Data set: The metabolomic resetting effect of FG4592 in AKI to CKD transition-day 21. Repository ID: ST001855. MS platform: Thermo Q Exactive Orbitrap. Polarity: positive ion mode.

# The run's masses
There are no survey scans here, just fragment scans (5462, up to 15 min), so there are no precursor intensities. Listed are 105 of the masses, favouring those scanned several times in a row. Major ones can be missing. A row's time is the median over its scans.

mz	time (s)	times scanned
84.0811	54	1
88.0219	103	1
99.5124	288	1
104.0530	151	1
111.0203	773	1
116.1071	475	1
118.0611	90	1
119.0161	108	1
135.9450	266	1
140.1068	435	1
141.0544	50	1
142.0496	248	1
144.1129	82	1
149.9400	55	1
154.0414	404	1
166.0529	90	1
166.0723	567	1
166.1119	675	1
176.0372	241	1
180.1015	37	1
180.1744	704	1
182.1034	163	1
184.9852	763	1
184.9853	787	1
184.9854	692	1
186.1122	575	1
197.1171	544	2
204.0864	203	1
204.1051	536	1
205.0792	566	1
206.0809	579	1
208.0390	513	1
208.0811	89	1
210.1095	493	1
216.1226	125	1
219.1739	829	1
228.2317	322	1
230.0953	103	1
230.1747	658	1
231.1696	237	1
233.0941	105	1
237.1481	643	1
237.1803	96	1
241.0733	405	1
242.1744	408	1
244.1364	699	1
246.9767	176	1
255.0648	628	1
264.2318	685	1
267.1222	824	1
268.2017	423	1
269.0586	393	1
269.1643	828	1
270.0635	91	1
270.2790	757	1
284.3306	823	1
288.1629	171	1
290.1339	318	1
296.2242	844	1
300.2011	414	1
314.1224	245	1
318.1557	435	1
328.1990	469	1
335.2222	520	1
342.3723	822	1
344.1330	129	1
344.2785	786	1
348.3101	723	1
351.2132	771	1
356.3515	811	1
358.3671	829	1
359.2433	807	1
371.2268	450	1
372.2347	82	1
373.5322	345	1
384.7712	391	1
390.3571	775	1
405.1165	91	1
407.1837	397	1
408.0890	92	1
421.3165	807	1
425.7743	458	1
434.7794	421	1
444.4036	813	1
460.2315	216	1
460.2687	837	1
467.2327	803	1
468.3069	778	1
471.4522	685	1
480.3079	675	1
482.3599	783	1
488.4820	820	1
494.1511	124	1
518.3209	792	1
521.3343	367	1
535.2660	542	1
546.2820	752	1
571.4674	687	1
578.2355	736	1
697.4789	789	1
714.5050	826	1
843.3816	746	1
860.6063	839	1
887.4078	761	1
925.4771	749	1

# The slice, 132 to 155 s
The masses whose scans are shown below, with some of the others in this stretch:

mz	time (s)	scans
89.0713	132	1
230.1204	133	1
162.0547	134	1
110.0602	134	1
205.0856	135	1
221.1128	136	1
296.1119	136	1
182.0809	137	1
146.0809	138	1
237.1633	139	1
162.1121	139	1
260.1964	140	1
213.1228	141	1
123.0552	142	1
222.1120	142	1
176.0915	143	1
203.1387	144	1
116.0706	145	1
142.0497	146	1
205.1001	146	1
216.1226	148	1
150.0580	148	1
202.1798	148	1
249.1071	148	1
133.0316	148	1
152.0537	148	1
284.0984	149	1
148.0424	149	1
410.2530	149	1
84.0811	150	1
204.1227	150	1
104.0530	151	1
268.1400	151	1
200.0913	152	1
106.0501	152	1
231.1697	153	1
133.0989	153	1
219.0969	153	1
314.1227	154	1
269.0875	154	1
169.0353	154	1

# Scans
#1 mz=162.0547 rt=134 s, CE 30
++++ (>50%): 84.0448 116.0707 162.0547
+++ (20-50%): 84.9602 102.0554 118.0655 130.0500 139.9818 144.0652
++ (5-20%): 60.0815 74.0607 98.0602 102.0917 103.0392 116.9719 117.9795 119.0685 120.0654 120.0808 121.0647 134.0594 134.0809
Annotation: Tentative composition C9H8NO2+. The spectrum may be mixed.

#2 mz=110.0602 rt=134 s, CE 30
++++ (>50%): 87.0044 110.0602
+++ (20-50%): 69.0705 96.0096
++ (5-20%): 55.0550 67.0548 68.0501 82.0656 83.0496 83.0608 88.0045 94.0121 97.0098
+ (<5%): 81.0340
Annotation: Tentative composition C6H8NO+. May be an in-source fragment. Some main peaks are unassigned, so the spectrum may be mixed. The spectrum may be mixed.

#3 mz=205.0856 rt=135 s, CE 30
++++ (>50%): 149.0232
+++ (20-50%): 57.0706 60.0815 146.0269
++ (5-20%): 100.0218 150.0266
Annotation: The ion is C12H13O3+.
Possible structures for C12H14O4 [M+H-H2O]+ (probability): Monobutyl phthalate, CCCCOC(=O)c1ccccc1C(=O)O 0.17; none of these 0.83
Peaks: 57.0706 = C4H9+; 149.0232 = C8H5O3+

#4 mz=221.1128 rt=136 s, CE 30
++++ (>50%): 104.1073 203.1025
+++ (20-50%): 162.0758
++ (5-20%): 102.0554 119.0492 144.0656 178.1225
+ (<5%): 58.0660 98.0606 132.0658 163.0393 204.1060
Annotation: Likely formula C8H16N2O5 ([M+H]+, ion C8H17N2O5+).
Possible structures for C8H16N2O5 [M+H]+ (probability): 5-amino-2-(2,3-dihydroxypropylamino)-5-oxopentanoic acid, NC(=O)CCC(NCC(O)CO)C(=O)O 0.08; CC(NC(CCC(N)=O)C(=O)O)C(O)O 0.06; none of these 0.86
Peaks: 58.0660 = C3H8N+; 98.0606 = C5H8NO+; 102.0554 = C4H8NO2+; 104.1073 = C5H14NO+; 132.0658 = C5H10NO3+; 144.0656 = C6H10NO3+; 162.0758 = C6H12NO4+; 203.1025 = C8H15N2O4+

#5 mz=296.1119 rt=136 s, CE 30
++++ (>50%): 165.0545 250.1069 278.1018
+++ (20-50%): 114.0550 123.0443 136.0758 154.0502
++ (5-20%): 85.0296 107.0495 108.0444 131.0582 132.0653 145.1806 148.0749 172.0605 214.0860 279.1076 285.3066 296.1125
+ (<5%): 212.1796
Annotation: The ion is C14H18NO6+.
Peaks: 107.0495 = C7H7O+; 108.0444 = C6H6NO+; 114.0550 = C5H8NO2+; 123.0443 = C7H7O2+; 132.0653 = C5H10NO3+; 136.0758 = C8H10NO+; 154.0502 = C7H8NO3+; 165.0545 = C9H9O3+; 172.0605 = C7H10NO4+; 214.0860 = C13H12NO2+; 250.1069 = C13H16NO4+; 278.1018 = C14H16NO5+; 296.1125 = precursor

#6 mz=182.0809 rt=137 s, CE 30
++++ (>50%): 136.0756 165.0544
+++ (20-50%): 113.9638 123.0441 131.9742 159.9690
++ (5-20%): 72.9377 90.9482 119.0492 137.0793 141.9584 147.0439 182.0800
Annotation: Tyrosine, NC(Cc1ccc(O)cc1)C(=O)O; C9H11NO3, [M+H]+. No standard was run.
Possible structures for C9H11NO3 [M+H]+ (probability): Tyrosine, NC(Cc1ccc(O)cc1)C(=O)O 0.94; none of these 0.06
Peaks: 119.0492 = C8H7O+; 123.0441 = C7H7O2+; 136.0756 = C8H10NO+ tyrosine immonium; 147.0439 = C9H7O2+; 165.0544 = C9H9O3+; 182.0800 = precursor

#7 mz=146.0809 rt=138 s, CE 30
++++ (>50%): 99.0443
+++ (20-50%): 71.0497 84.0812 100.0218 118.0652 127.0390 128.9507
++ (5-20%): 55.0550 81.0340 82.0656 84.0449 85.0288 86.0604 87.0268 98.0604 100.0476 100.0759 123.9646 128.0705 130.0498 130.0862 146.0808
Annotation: The ion is C6H12NO3+.
Peaks: 55.0550 = C4H7+; 71.0497 = C4H7O+; 81.0340 = C5H5O+; 82.0656 = C5H8N+; 84.0449 = C4H6NO+; 84.0812 = C5H10N+; 85.0288 = C4H5O2+; 86.0604 = C4H8NO+; 98.0604 = C5H8NO+; 99.0443 = C5H7O2+; 100.0759 = C5H10NO+; 128.0705 = C6H10NO2+; 130.0498 = C5H8NO3+; 146.0808 = precursor

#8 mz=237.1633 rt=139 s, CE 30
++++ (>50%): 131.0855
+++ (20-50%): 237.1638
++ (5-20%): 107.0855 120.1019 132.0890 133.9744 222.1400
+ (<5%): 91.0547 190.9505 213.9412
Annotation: The ion is C18H21+.
Peaks: 91.0547 = C7H7+; 107.0855 = C8H11+; 131.0855 = C10H11+; 237.1638 = precursor

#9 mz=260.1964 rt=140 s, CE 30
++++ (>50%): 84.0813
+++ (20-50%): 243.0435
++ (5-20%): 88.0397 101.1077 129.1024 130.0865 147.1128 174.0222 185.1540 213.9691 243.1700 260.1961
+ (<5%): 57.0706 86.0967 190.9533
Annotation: Formula C12H25N3O3, ion [M+H]+. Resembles H-Lys-Leu-OH (C(=O)(NC(CC(C)C)C(=O)O)C(N)CCCCN) but not peak for peak; possibly an isomer. Ambiguous: Lysyl-Isoleucine (CCC(C)C(NC(=O)C(N)CCCCN)C(=O)O) fits too.
Peaks: 84.0813 = C5H10N+; 86.0967 = C5H12N+; 101.1077 = C5H13N2+; 129.1024 = C6H13N2O+; 130.0865 = C6H12NO2+; 147.1128 = C6H15N2O2+; 243.1700 = C12H23N2O3+; 260.1961 = precursor

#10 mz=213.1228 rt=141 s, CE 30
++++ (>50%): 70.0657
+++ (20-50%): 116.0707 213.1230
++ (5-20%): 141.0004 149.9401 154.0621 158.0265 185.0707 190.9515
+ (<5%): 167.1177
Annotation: Likely formula C10H16N2O3 ([M+H]+, ion C10H17N2O3+).
Possible structures for C10H16N2O3 [M+H]+ (probability): Pro-Pro, O=C(O)C1CCCN1C(=O)C1CCCN1 0.24; 1-(2-aminopent-4-enoyl)pyrrolidine-2-carboxylic acid, C=CCC(N)C(=O)N1CCCC1C(=O)O 0.06; none of these 0.70
Peaks: 70.0657 = C4H8N+; 116.0707 = C5H10NO2+; 167.1177 = C9H15N2O+; 213.1230 = precursor

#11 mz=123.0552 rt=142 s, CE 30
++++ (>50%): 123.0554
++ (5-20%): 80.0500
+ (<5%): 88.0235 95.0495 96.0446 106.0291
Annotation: The ion is C6H7N2O+.
Peaks: 80.0500 = C5H6N+; 96.0446 = C5H6NO+; 106.0291 = C6H4NO+; 123.0554 = precursor

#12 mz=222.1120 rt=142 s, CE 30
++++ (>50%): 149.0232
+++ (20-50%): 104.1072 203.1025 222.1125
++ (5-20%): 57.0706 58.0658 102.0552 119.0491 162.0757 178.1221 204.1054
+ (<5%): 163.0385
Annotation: The ion is C12H16NO3+. This ion alone may not settle the call.
Peaks: 57.0706 = C4H9+; 58.0658 = C3H8N+; 102.0552 = C4H8NO2+; 119.0491 = C8H7O+; 149.0232 = C8H5O3+; 163.0385 = C9H7O3+; 178.1221 = C11H16NO+; 222.1125 = precursor

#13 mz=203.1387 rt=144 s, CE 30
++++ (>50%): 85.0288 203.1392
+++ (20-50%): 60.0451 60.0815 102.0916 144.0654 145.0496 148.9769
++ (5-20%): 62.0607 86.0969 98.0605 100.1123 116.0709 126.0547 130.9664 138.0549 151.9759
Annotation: The ion is C9H19N2O3+.
Peaks: 60.0451 = C2H6NO+; 60.0815 = C3H10N+; 62.0607 = C2H8NO+; 85.0288 = C4H5O2+; 86.0969 = C5H12N+; 98.0605 = C5H8NO+; 100.1123 = C6H14N+; 102.0916 = C5H12NO+; 116.0709 = C5H10NO2+; 126.0547 = C6H8NO2+; 144.0654 = C6H10NO3+; 203.1392 = precursor

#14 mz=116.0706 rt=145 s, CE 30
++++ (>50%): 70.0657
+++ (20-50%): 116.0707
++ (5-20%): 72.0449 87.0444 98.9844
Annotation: The ion is C5H10NO2+.
Peaks: 70.0657 = C4H8N+; 72.0449 = C3H6NO+; 87.0444 = C4H7O2+; 116.0707 = precursor

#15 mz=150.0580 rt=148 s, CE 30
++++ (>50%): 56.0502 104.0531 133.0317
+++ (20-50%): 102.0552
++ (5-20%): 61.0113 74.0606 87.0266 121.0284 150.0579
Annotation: Level 2: Methionine | C5H11NO2S | [M+H]+ | CSCCC(N)C(=O)O.
Peaks: 56.0502 = C3H6N+; 61.0113 = C2H5S+; 74.0606 = C3H8NO+; 87.0266 = C4H7S+; 102.0552 = C4H8NO2+; 104.0531 = C4H10NS+; 133.0317 = C5H9O2S+; 150.0579 = precursor

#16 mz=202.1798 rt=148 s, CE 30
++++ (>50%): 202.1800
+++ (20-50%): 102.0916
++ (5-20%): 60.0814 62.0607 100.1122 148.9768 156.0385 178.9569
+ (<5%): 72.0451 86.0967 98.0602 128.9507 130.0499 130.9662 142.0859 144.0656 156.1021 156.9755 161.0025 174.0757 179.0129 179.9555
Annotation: The ion is C11H24NO2+.
Peaks: 60.0814 = C3H10N+; 62.0607 = C2H8NO+; 72.0451 = C3H6NO+; 86.0967 = C5H12N+; 98.0602 = C5H8NO+; 100.1122 = C6H14N+; 102.0916 = C5H12NO+; 202.1800 = precursor

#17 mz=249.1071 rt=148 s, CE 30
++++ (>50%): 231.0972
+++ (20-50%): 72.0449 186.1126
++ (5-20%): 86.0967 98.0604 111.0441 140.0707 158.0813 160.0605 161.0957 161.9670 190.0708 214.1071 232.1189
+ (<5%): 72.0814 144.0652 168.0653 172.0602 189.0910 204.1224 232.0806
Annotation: Likely formula C9H16N2O6 ([M+H]+, ion C9H17N2O6+).
Peaks: 72.0449 = C3H6NO+; 72.0814 = C4H10N+; 86.0967 = C5H12N+; 98.0604 = C5H8NO+; 111.0441 = C6H7O2+; 140.0707 = C7H10NO2+; 144.0652 = C6H10NO3+; 158.0813 = C7H12NO3+; 160.0605 = C6H10NO4+; 168.0653 = C8H10NO3+; 172.0602 = C7H10NO4+; 190.0708 = C7H12NO5+; 231.0972 = C9H15N2O5+

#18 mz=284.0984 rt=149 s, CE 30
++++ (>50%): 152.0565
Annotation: Likely formula C10H13N5O5 ([M+H]+, ion C10H14N5O5+).
Possible structures for C10H13N5O5 [M+H]+ (probability): Guanosine, Nc1nc2c(ncn2C2OC(CO)C(O)C2O)c(=O)[nH]1 0.13; Nc1c2ncn(C3OC(CO)C(O)C3O)c2nc[n+]1[O-] 0.05; none of these 0.82
Peaks: 152.0565 = C5H6N5O+

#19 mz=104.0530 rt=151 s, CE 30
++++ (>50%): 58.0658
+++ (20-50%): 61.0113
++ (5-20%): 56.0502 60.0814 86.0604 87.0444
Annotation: The ion is C4H10NS+. May be an in-source fragment.
Peaks: 56.0502 = C3H6N+; 58.0658 = C3H8N+; 60.0814 = C3H10N+; 61.0113 = C2H5S+

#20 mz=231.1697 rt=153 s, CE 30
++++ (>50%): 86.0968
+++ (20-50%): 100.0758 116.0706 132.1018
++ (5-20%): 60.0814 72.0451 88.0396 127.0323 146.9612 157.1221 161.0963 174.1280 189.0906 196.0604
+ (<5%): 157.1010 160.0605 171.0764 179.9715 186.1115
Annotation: The ion is C11H23N2O3+. Class: Carboxylic acids and derivatives.
Peaks: 60.0814 = C3H10N+; 72.0451 = C3H6NO+; 86.0968 = C5H12N+; 88.0396 = C3H6NO2+; 100.0758 = C5H10NO+; 116.0706 = C5H10NO2+; 132.1018 = C6H14NO2+; 157.1221 = C9H17O2+

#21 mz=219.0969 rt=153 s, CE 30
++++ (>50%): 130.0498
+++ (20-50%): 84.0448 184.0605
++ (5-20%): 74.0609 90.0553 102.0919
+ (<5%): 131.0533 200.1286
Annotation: Likely formula C8H14N2O5 ([M+H]+, ion C8H15N2O5+).
Possible structures for C8H14N2O5 [M+H]+ (probability): N-lactoylglutamine, CC(O)C(=O)NC(CCC(N)=O)C(=O)O 0.49; none of these 0.51
Peaks: 74.0609 = C3H8NO+; 84.0448 = C4H6NO+; 90.0553 = C3H8NO2+; 102.0919 = C5H12NO+; 130.0498 = C5H8NO3+; 184.0605 = C8H10NO4+

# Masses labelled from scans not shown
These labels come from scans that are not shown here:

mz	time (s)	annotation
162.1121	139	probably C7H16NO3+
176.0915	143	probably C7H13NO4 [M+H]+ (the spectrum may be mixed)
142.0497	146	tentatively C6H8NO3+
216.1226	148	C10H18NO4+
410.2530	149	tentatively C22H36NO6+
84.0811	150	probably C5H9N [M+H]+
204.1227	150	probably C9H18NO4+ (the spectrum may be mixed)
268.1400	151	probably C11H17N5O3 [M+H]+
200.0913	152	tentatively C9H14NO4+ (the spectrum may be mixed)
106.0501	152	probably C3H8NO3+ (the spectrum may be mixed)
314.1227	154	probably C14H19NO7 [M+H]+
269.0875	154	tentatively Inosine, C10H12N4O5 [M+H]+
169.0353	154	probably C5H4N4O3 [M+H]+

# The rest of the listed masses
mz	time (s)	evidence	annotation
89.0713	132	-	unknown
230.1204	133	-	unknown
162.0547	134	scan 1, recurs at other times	tentatively C9H8NO2+ (the spectrum may be mixed) (perhaps background, or a peak's tail)
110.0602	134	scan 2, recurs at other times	tentatively C6H8NO+ (the spectrum may be mixed) (perhaps background, or a peak's tail)
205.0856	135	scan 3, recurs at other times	C12H13O3+ (perhaps background, or a peak's tail)
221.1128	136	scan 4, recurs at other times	probably C8H16N2O5 [M+H]+ (perhaps background, or a peak's tail)
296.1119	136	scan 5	C14H18NO6+
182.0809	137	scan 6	Tyrosine, C9H11NO3 [M+H]+
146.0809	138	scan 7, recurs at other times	C6H12NO3+ (perhaps background, or a peak's tail)
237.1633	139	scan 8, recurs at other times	C18H21+ (perhaps background, or a peak's tail)
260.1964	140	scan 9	tentatively H-Lys-Leu-OH or an isomer, C12H25N3O3 [M+H]+
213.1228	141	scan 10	probably C10H16N2O3 [M+H]+
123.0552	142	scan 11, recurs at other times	C6H7N2O+ (perhaps background, or a peak's tail)
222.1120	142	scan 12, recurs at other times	probably C12H16NO3+ (perhaps background, or a peak's tail)
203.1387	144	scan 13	C9H19N2O3+
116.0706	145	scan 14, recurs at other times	C5H10NO2+ (perhaps background, or a peak's tail)
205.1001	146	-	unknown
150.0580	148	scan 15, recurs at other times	putatively Methionine, C5H11NO2S [M+H]+ (perhaps background, or a peak's tail)
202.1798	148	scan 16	C11H24NO2+
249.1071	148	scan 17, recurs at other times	probably C9H16N2O6 [M+H]+ (perhaps background, or a peak's tail)
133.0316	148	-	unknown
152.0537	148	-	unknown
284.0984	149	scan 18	probably C10H13N5O5 [M+H]+
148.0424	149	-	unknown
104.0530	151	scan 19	C4H10NS+
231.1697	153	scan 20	C11H23N2O3+
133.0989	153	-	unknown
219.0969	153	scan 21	probably C8H14N2O5 [M+H]+